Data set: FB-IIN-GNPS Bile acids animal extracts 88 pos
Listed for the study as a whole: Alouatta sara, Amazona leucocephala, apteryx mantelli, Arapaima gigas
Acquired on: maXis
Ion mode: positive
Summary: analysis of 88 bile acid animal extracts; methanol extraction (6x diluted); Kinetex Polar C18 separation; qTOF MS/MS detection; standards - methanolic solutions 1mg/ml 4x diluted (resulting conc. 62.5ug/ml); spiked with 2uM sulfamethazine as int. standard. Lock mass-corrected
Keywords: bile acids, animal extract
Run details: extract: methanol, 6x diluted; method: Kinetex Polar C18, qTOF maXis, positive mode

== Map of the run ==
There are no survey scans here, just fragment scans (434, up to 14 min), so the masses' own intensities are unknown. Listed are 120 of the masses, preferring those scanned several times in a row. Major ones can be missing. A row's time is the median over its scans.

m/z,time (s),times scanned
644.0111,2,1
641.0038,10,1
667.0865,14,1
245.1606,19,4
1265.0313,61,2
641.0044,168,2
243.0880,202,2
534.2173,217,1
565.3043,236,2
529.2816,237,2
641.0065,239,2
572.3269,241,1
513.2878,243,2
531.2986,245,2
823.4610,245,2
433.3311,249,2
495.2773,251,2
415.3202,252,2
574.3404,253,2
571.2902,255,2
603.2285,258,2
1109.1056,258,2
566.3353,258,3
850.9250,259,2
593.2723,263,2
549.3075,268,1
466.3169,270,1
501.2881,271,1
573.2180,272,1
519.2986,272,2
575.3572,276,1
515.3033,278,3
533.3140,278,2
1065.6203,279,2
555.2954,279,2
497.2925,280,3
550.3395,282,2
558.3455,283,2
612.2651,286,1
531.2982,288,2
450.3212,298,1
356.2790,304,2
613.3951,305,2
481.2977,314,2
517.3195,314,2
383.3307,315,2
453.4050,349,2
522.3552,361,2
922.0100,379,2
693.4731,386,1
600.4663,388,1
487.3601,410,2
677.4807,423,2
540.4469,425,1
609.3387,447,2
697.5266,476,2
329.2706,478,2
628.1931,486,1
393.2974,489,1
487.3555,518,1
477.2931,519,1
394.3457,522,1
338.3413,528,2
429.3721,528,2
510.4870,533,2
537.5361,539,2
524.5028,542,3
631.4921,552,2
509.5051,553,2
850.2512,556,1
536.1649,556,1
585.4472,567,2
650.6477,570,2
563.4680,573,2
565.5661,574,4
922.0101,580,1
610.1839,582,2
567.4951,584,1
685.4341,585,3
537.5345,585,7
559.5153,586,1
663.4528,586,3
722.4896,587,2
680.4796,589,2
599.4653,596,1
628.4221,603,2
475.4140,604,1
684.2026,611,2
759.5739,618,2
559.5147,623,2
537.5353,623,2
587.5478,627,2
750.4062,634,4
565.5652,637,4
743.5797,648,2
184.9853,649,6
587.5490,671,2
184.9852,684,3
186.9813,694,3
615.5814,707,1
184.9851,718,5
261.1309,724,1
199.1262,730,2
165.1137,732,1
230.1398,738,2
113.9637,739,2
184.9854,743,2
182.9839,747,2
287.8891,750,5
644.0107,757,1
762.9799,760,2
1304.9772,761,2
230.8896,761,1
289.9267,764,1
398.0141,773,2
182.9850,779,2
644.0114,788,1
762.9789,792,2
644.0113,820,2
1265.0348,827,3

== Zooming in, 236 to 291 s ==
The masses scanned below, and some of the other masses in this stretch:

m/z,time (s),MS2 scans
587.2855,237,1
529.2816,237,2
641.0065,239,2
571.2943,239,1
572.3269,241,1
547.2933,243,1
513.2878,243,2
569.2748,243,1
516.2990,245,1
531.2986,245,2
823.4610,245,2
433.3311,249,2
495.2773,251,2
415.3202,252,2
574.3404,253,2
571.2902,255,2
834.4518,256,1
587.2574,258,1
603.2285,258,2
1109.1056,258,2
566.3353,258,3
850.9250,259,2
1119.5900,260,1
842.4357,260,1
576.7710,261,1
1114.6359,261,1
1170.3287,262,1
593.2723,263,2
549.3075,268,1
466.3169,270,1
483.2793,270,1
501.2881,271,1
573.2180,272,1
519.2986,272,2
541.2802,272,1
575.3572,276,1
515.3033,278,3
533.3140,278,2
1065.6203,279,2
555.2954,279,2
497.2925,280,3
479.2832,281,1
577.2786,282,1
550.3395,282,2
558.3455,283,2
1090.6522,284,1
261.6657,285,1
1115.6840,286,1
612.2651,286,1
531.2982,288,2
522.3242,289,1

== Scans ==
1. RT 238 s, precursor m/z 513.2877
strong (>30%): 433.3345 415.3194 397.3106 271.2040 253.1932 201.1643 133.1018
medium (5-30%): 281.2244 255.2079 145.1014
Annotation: Low-mass fragments fit 145.1014 C11H13+.

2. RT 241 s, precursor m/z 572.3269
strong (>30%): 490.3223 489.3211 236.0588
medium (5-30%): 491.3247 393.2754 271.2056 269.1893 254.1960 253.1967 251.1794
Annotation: Composition C29H50NO8S+; not identified further. A better scan would help confirm this.
Peak formulas, by exact mass: 489.3211: C29H45O6+ | 271.2056: C19H27O+ | 269.1893: C19H25O+ | 251.1794: C19H23+ | 236.0588: C8H14NO5S+

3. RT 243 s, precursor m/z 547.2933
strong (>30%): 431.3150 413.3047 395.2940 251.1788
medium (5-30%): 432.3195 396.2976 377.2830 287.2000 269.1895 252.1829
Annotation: No annotation.

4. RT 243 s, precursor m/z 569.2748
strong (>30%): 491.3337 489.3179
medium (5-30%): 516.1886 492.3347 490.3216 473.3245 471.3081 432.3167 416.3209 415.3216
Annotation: Composition C27H46NaO9S+; not identified further. Another ion of the same compound would help confirm this. Some main peaks are unassigned, so the spectrum may be mixed.

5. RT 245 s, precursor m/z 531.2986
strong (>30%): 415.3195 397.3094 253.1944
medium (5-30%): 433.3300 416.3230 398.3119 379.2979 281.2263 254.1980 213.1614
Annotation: Best ion formula, uncertain: C27H47O8S+. Another ion of the same compound would help confirm this. Some main peaks are unassigned, so the spectrum may be mixed.

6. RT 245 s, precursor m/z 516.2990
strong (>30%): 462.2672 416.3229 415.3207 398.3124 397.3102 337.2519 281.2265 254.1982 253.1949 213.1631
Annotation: Composition C26H46NO7S+; not identified further.
Peak formulas, by exact mass: 462.2672: C26H40NO4S+ | 337.2519: C24H33O+ | 281.2265: C21H29+ | 253.1949: C19H25+ | 213.1631: C16H21+

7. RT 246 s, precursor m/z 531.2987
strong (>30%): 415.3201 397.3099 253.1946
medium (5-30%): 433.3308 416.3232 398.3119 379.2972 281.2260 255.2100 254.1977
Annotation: Best ion formula, uncertain: C27H47O8S+. Another ion of the same compound would help confirm this.

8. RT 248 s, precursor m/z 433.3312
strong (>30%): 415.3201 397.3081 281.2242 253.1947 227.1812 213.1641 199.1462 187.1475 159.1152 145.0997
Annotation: Best ion formula, uncertain: C27H45O4+. Another ion of the same compound would help confirm this.

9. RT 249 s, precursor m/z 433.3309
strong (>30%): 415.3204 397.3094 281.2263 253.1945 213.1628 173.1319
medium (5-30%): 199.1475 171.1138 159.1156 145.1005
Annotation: Composition C27H45O4+; not identified further.

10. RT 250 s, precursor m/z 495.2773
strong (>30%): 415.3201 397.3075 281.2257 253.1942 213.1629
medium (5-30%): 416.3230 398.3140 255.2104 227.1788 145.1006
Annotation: Likely formula C27H46O8S ([M+H-2H2O]+, ion C27H43O6S+).
Candidates for C27H46O8S [M+H-2H2O]+, with the chance of each: 0.08 CC(CCC1OCC1COS(=O)(=O)O)C1CCC2C3C(O)CC4CC(O)CCC4(C)C3CC(O)C12C (in silico) | 0.03 CC(COS(=O)(=O)O)C(=O)CCC(C)C1CCC2C3C(O)CC4CC(O)CCC4(C)C3CC(O)C12C (in silico) | 0.89 not listed
Peak formulas, by exact mass: 415.3201: C27H43O3+ | 281.2257: C21H29+ | 255.2104: C19H27+ | 253.1942: C19H25+ | 227.1788: C17H23+ | 213.1629: C16H21+ | 145.1006: C11H13+

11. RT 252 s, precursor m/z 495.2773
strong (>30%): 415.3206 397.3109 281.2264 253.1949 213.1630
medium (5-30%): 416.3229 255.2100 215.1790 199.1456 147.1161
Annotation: Likely formula C27H46O8S ([M+H-2H2O]+, ion C27H43O6S+). Class: Steroids and steroid derivatives.
Candidates for C27H46O8S [M+H-2H2O]+, with the chance of each: 0.08 CC(CCC1OCC1COS(=O)(=O)O)C1CCC2C3C(O)CC4CC(O)CCC4(C)C3CC(O)C12C (in silico) | 0.03 CC(COS(=O)(=O)O)C(=O)CCC(C)C1CCC2C3C(O)CC4CC(O)CCC4(C)C3CC(O)C12C (in silico) | 0.89 not listed
Peak formulas, by exact mass: 415.3206: C27H43O3+ | 397.3109: C27H41O2+ | 281.2264: C21H29+ | 255.2100: C19H27+ | 253.1949: C19H25+ | 215.1790: C16H23+ | 213.1630: C16H21+ | 147.1161: C11H15+

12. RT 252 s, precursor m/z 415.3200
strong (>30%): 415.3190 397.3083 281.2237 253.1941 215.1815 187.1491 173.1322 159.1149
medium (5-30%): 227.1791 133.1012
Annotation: Composition C27H43O3+; not identified further.

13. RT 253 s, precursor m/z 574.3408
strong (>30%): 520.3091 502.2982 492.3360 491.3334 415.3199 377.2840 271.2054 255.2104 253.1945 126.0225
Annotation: Likely formula C29H51NO8S ([M+H]+, ion C29H52NO8S+).
Candidates for C29H51NO8S [M+H]+, with the chance of each: 0.13 CC(CCC(O)C(C)C1CCC2C3C(O)CC4CC(O)CCC4(C)C3CC(O)C12C)C(=O)NCCS(=O)(=O)O (in silico) | 0.87 not listed
Peak formulas, by exact mass: 520.3091: C29H46NO5S+ | 502.2982: C29H44NO4S+ | 492.3360: C25H50NO6S+ | 415.3199: C27H43O3+ | 377.2840: C27H37O+ | 271.2054: C19H27O+ | 255.2104: C19H27+ | 253.1945: C19H25+ | 126.0225: C2H8NO3S+

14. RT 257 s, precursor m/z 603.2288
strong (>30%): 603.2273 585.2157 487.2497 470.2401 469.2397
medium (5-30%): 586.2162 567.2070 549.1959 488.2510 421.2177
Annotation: Neutral losses: 2 H2O to 567.2070, 3 H2O to 549.1959.

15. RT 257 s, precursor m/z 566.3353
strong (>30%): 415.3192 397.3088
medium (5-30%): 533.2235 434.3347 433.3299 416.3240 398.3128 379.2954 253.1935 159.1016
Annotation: Composition C27H52NO9S+; not identified further. Another ion of the same compound would help confirm this.

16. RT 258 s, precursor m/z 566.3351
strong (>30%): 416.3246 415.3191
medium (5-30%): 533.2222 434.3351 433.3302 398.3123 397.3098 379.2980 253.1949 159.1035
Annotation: Composition C27H52NO9S+; not identified further. Another ion of the same compound would help confirm this.

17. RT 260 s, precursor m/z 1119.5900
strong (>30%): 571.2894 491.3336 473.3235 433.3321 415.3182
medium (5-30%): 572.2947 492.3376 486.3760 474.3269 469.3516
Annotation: Best ion formula, uncertain: C54H96NaO18S2+.

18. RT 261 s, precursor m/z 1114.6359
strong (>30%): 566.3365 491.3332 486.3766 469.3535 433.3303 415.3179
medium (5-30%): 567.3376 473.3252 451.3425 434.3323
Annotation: Best ion formula, uncertain: C54H100NO18S2+. Another ion of the same compound would help confirm this.
Peak formulas, by exact mass: 491.3332: C33H47OS+ | 433.3303: C27H45O4+

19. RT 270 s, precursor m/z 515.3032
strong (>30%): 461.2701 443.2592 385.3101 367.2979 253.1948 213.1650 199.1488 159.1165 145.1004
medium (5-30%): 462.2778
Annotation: Best ion formula, uncertain: C27H47O7S+.
Peak formulas, by exact mass: 462.2778: C27H42O4S+• | 461.2701: C27H41O4S+ | 443.2592: C27H39O3S+ | 385.3101: C26H41O2+ | 367.2979: C26H39O+ | 253.1948: C19H25+ | 199.1488: C15H19+ | 159.1165: C12H15+ | 145.1004: C11H13+

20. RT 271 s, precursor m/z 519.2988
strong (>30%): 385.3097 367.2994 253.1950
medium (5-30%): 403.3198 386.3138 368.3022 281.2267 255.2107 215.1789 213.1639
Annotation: Composition C26H47O8S+; not identified further.

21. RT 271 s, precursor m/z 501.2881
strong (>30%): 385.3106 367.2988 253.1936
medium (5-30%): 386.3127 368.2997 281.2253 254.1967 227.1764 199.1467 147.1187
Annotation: Composition C26H45O7S+; not identified further.

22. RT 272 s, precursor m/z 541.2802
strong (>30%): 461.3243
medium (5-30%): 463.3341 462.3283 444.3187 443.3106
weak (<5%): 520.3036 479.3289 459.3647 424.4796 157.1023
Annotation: C26H46O8S, [M+Na]+: CC(CCC(CCO)OS(=O)(=O)O)C1CCC2C3C(O)CC4CC(O)CCC4(C)C3CC(O)C12C or an isomer (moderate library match).
Peak formulas, by exact mass: 461.3243: C26H46NaO5+ | 443.3106: C26H44NaO4+

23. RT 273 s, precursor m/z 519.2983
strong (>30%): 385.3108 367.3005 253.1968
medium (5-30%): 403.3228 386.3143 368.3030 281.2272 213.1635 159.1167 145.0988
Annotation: Elutes with scan 22, and the two masses fit one molecule, C26H46O8S, as [M+Na]+ there and [M+H]+ here. That would make the ion C26H47O8S+.

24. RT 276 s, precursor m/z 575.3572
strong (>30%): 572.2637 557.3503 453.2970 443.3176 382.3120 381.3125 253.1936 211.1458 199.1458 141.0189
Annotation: Composition C33H51O8+; not identified further.

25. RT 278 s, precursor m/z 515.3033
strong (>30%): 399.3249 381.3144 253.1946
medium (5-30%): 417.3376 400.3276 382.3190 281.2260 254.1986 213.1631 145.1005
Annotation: Composition C27H47O7S+; not identified further. Some main peaks are unassigned, so the spectrum may be mixed.

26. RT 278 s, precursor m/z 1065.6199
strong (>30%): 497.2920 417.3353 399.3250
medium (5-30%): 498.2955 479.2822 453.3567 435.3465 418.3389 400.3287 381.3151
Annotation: Composition C54H97O16S2+; not identified further.
Candidates for C27H48O8S [2M+H]+, with the chance of each: 0.24 5b-Cyprinol sulfate, CC(CCCC(CO)COS(=O)(=O)O)C1CCC2C3C(O)CC4CC(O)CCC4(C)C3CC(O)C12C | 0.07 CC(CCCC(CO)COS(=O)(=O)O)C1CCC2C3C(O)CC4CC(O)CCC4(C)C3C(O)CC12C | 0.03 CC(CCCC(C)(O)COS(=O)(=O)O)C1CCC2C3C(O)CC4CC(O)CCC4(C)C3CC(O)C12C | 0.66 not listed
Peak formulas, by exact mass: 435.3465: C27H47O4+ | 417.3353: C27H45O3+ | 399.3250: C27H43O2+ | 381.3151: C27H41O+

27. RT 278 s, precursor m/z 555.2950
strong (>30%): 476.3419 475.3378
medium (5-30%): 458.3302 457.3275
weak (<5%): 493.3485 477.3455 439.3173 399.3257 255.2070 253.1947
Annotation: Likely formula C27H48O8S ([M+Na]+, ion C27H48NaO8S+).
Peak formulas, by exact mass: 475.3378: C27H48NaO5+ | 457.3275: C27H46NaO4+

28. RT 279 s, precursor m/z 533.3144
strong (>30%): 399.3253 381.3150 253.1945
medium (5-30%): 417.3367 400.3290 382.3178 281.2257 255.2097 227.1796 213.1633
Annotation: Comes out with scan 27, and the two masses fit one molecule, C27H48O8S, as [M+Na]+ there and [M+H]+ here. The ion is then C27H49O8S+.

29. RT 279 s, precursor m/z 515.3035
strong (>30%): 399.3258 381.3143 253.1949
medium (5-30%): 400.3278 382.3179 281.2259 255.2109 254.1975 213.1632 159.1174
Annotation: Best ion formula, uncertain: C27H47O7S+. Another ion of the same compound would help confirm this.

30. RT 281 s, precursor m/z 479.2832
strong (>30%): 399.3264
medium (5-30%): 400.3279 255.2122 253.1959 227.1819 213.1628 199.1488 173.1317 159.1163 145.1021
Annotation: Best ion formula, uncertain: C27H43O5S+. Another ion of the same compound would help confirm this.
Peak formulas, by exact mass: 399.3264: C27H43O2+ | 253.1959: C19H25+ | 227.1819: C14H27S+ | 213.1628: C16H21+ | 173.1317: C13H17+ | 159.1163: C12H15+

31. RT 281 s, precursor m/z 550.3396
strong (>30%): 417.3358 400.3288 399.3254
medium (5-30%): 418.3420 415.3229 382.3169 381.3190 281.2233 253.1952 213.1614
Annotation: Appears at about the same time as scan 27, and the two masses fit one molecule, C27H48O8S, as [M+Na]+ there and [M+NH4]+ here. The ion is then C27H52NO8S+.

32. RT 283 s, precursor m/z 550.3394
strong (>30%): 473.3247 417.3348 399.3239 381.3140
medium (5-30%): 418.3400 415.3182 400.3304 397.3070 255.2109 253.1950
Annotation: Appears at about the same time as scan 27, and the two masses fit one molecule, C27H48O8S, as [M+Na]+ there and [M+NH4]+ here. The ion is then C27H52NO8S+.

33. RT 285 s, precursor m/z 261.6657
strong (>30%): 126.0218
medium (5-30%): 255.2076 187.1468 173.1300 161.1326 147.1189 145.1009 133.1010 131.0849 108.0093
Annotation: No annotation.

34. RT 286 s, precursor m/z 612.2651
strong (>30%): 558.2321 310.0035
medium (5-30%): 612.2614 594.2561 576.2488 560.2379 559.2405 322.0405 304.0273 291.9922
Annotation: Candidate ion formulas, none certain: C33H37F3N3O5+, score 0.50; C34H41F2NO5P+, score 0.50. Neutral losses: H2O to 594.2561, 3 H2O to 558.2321.

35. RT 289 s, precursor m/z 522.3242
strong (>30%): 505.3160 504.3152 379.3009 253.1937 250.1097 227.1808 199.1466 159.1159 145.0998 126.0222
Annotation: Likely formula C29H51NO7S ([M+H-2H2O]+, ion C29H48NO5S+).
Candidates for C29H51NO7S [M+H-2H2O]+, with the chance of each: 0.45 CC(CCCC(C)C1CCC2C3C(O)CC4CC(O)CCC4(C)C3CC(O)C12C)C(=O)NCCS(=O)(=O)O | 0.55 not listed
Peak formulas, by exact mass: 504.3152: C29H46NO4S+ | 379.3009: C24H43OS+ | 253.1937: C19H25+ | 250.1097: C10H20NO4S+ | 159.1159: C12H15+ | 126.0222: C2H8NO3S+

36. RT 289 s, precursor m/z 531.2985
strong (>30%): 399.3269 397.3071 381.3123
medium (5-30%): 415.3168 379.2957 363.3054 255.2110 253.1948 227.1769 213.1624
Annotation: Composition C27H47O8S+; not identified further. Some main peaks are unassigned, so the spectrum may be mixed.

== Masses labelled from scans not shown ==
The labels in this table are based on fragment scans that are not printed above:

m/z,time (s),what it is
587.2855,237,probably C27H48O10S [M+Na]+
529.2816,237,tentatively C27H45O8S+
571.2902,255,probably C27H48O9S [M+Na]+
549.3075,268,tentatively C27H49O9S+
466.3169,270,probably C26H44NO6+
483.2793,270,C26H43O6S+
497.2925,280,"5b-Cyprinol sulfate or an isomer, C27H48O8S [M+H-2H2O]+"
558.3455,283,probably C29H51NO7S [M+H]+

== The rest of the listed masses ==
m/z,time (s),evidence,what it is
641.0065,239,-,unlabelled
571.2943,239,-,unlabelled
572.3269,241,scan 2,probably C29H50NO8S+
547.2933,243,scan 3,unlabelled
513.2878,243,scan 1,unlabelled
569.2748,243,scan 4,probably C27H46NaO9S+ (the spectrum may be mixed)
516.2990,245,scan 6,C26H46NO7S+
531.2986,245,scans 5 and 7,tentatively C27H47O8S+ (the spectrum may be mixed)
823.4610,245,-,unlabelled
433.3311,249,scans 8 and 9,tentatively C27H45O4+
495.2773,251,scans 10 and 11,probably C27H46O8S [M+H-2H2O]+
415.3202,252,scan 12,probably C27H43O3+
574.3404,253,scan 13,probably C29H51NO8S [M+H]+
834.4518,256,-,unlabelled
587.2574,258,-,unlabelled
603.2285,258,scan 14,unlabelled
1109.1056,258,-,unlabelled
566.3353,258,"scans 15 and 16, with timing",probably [M+NH4]+ of the molecule that gives 571.2902 (C27H48O9S)
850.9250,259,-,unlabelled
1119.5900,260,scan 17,tentatively C54H96NaO18S2+
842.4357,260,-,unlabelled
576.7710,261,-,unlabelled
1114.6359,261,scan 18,tentatively C54H100NO18S2+
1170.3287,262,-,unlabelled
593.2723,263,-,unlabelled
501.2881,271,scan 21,probably C26H45O7S+
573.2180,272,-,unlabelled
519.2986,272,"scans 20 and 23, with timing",probably [M+H]+ of the molecule that gives 541.2802 (C26H46O8S)
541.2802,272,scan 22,"tentatively CC(CCC(CCO)OS(=O)(=O)O)C1CCC2C3C(O)CC4CC(O)CCC4(C)C3CC(O)C12C or an isomer, C26H46O8S [M+Na]+"
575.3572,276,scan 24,probably C33H51O8+
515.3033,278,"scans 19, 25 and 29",tentatively C27H47O7S+
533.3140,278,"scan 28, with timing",probably [M+H]+ of the molecule that gives 497.2925 (5b-Cyprinol sulfate or an isomer)
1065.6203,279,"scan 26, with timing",probably [2M+H]+ of the molecule that gives 497.2925 (5b-Cyprinol sulfate or an isomer)
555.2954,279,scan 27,probably C27H48O8S [M+Na]+
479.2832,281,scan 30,tentatively C27H43O5S+
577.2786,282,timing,probably [M+2Na-H]+ of the molecule that gives 555.2954 (C27H48O8S)
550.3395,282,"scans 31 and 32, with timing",probably [M+NH4]+ of the molecule that gives 497.2925 (5b-Cyprinol sulfate or an isomer)
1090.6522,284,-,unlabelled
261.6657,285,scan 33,unlabelled
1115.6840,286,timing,probably [2M+H]+ of the molecule that gives 558.3455 (C29H51NO7S)
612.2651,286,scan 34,unlabelled
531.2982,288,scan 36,probably C27H47O8S+ (the spectrum may be mixed)
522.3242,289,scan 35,probably C29H51NO7S [M+H-2H2O]+

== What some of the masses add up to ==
- At 255 s, 2 masses probably come from one molecule, C27H48O9S: 571.2902 [M+Na]+ and 566.3353 [M+NH4]+.
- At 272 s, 2 masses probably come from one molecule, tentatively CC(CCC(CCO)OS(=O)(=O)O)C1CCC2C3C(O)CC4CC(O)CCC4(C)C3CC(O)C12C or an isomer (C26H46O8S): 541.2802 [M+Na]+ and 519.2986 [M+H]+.
- At 279 s, 2 masses probably come from one molecule, C27H48O8S: 555.2954 [M+Na]+ and 577.2786 [M+2Na-H]+.
- At 280 s, 4 masses probably come from one molecule, 5b-Cyprinol sulfate or an isomer (C27H48O8S): 497.2925 [M+H-2H2O]+, 533.3140 [M+H]+, 550.3395 [M+NH4]+ and 1065.6203 [2M+H]+.
- At 283 s, 2 masses probably come from one molecule, C29H51NO7S: 558.3455 [M+H]+ and 1115.6840 [2M+H]+.